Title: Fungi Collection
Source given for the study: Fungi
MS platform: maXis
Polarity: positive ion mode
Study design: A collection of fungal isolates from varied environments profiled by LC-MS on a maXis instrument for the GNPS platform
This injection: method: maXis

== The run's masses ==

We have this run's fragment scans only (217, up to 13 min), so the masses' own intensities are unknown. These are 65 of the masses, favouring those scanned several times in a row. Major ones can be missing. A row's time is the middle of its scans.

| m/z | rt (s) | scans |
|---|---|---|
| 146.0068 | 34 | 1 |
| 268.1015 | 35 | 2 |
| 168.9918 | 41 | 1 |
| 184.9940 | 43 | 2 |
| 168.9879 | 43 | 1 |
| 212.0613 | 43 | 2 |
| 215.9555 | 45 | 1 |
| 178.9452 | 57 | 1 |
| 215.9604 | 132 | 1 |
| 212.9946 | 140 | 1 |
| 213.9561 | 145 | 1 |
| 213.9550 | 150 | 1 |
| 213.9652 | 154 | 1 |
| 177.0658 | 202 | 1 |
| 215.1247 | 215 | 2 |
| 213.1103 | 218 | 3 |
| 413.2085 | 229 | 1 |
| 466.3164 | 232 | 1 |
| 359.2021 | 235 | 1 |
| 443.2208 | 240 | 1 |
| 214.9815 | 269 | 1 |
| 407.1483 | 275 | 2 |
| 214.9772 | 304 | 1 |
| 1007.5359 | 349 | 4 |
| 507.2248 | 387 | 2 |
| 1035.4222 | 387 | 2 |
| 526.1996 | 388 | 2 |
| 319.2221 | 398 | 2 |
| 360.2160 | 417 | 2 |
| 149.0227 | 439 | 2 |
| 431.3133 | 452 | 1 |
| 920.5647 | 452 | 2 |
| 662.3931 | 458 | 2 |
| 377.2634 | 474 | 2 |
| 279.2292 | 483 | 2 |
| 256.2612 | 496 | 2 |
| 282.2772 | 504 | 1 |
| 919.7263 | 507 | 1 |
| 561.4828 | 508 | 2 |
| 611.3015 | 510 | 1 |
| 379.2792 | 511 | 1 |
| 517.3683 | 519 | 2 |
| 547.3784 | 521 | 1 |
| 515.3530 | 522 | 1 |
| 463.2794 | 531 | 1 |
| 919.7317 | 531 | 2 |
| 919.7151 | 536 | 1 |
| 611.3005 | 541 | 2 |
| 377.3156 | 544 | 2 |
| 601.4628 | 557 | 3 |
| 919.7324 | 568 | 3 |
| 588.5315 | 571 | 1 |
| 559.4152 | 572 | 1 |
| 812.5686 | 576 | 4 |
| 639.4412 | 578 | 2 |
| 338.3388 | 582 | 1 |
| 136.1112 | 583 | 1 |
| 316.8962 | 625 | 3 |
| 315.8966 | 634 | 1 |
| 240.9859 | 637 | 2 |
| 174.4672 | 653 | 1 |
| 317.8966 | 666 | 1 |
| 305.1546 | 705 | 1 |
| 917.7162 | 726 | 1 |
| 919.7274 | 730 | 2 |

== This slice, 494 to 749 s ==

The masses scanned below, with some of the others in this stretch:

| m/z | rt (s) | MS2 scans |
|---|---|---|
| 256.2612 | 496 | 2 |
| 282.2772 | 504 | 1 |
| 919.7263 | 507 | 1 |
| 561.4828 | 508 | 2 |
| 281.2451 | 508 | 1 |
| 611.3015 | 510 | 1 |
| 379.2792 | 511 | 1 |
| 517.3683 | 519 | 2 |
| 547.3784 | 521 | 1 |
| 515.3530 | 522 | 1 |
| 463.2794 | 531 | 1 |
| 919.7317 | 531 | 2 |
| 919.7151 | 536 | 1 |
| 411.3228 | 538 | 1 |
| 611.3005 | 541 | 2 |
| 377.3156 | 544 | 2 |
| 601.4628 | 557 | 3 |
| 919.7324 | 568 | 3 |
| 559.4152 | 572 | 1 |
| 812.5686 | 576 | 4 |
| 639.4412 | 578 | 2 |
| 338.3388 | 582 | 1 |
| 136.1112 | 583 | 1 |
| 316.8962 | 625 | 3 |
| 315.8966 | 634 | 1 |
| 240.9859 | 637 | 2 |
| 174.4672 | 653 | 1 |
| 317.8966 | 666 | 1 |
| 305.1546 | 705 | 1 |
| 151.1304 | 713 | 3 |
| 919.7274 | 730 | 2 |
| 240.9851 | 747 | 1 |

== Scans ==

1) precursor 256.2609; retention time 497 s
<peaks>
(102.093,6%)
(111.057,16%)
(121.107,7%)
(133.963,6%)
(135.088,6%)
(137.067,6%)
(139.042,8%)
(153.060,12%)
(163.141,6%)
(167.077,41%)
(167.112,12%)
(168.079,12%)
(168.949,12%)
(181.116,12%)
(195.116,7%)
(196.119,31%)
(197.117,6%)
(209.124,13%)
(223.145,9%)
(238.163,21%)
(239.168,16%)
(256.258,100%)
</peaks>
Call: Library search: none. No formula scored well.

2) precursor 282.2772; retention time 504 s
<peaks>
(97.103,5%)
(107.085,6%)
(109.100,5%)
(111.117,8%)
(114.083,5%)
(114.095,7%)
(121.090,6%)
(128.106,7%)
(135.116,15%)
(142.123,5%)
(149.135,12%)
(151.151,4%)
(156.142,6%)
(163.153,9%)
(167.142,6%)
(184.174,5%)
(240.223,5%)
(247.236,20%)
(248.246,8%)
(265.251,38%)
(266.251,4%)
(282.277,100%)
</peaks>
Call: Best ion formula, uncertain: C18H36NO+. A better scan would help confirm this.

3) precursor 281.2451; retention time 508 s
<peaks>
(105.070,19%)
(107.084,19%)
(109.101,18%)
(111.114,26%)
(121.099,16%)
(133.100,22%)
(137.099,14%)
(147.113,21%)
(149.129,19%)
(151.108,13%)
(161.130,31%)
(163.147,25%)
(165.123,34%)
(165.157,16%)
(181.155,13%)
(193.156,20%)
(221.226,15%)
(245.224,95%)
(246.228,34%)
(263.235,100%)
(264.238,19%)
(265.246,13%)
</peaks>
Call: Best ion formula, uncertain: C18H33O2+. Much of the strong signal is not assigned to this ion.

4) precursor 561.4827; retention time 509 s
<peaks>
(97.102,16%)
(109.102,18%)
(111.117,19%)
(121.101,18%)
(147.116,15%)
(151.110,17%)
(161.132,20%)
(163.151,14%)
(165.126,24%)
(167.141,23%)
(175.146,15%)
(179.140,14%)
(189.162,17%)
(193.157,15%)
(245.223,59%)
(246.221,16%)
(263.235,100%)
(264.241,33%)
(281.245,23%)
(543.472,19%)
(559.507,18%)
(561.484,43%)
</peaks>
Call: Composition C36H65O4+; not identified further. Estimated probability 1.00.

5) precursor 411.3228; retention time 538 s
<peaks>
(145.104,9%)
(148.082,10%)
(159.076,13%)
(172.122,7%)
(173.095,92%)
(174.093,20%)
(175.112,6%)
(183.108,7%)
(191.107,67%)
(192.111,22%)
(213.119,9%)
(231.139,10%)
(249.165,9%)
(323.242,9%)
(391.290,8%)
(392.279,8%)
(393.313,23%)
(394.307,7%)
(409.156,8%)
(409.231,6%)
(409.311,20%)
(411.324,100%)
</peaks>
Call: Composition C28H43O2+; not identified further. Estimated probability 0.97. Likely class: Steroids and steroid derivatives.

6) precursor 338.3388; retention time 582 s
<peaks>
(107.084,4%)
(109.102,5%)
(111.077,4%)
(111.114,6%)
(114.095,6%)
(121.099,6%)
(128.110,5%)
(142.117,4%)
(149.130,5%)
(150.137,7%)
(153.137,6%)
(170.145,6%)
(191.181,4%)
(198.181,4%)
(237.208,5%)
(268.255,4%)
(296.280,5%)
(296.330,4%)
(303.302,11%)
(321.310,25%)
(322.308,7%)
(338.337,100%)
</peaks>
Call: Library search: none. No formula scored well. Mass differences fit NH3 to 321.310, H2O + NH3 to 303.302, C2H2O to 296.330.

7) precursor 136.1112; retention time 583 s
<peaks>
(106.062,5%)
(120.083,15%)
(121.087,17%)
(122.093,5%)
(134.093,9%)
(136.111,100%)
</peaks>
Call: Composition C9H14N+; not identified further. A better scan would help confirm this.

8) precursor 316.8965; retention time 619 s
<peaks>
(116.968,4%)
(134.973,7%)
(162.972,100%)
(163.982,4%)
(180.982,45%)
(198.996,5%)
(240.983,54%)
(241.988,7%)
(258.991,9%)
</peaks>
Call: Reads as inorganic or metal-containing ion. Estimated probability 0.80.

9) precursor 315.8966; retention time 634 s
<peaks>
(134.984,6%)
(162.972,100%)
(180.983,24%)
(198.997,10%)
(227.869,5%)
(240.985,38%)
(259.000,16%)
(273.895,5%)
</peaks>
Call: Reads as inorganic or metal-containing ion. Estimated probability 0.80.

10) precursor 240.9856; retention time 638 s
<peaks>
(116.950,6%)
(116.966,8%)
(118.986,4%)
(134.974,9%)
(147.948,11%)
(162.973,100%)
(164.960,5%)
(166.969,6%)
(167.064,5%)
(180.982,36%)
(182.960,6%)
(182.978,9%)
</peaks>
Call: Reads as inorganic or metal-containing ion. Estimated probability 0.80.

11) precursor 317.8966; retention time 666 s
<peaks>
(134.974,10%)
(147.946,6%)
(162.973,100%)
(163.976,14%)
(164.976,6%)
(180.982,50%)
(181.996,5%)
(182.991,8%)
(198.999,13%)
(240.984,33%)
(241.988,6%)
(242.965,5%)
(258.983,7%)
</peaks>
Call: Reads as inorganic or metal-containing ion. Estimated probability 0.80.

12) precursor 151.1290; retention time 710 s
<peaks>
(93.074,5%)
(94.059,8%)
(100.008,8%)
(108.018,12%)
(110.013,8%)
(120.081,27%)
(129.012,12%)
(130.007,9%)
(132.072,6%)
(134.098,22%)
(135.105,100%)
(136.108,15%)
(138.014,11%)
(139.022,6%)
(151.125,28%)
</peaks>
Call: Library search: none. No formula scored well.

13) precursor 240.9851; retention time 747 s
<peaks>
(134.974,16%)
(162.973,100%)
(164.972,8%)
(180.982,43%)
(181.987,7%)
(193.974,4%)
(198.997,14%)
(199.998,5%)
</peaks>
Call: Reads as inorganic or metal-containing ion. Estimated probability 0.80.

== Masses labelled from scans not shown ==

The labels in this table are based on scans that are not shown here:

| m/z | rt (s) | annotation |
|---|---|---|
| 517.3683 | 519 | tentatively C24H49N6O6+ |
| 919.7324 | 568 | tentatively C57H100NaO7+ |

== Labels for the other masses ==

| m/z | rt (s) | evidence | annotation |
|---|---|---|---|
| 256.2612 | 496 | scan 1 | unassigned |
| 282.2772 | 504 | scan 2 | tentatively C18H36NO+ |
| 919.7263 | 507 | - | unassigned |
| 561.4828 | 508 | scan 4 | C36H65O4+ |
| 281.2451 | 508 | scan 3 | tentatively C18H33O2+ (the spectrum may be mixed) |
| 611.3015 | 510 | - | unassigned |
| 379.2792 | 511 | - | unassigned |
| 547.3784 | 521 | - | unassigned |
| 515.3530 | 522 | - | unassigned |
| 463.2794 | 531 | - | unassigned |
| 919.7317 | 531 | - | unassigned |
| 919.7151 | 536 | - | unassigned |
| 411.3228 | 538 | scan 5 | C28H43O2+ |
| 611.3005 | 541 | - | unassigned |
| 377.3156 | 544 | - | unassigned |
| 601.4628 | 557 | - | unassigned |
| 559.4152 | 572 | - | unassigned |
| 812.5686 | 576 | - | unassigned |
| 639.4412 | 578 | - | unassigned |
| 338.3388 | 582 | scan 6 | unassigned |
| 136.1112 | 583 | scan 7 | probably C9H14N+ |
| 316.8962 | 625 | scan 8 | probably an inorganic or metal-containing ion |
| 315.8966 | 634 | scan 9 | probably an inorganic or metal-containing ion |
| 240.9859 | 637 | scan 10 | probably an inorganic or metal-containing ion |
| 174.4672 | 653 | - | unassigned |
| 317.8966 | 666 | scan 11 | probably an inorganic or metal-containing ion |
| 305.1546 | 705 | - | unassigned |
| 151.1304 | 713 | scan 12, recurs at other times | unassigned (perhaps background, or a peak's tail) |
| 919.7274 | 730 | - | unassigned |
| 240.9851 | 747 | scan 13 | probably an inorganic or metal-containing ion |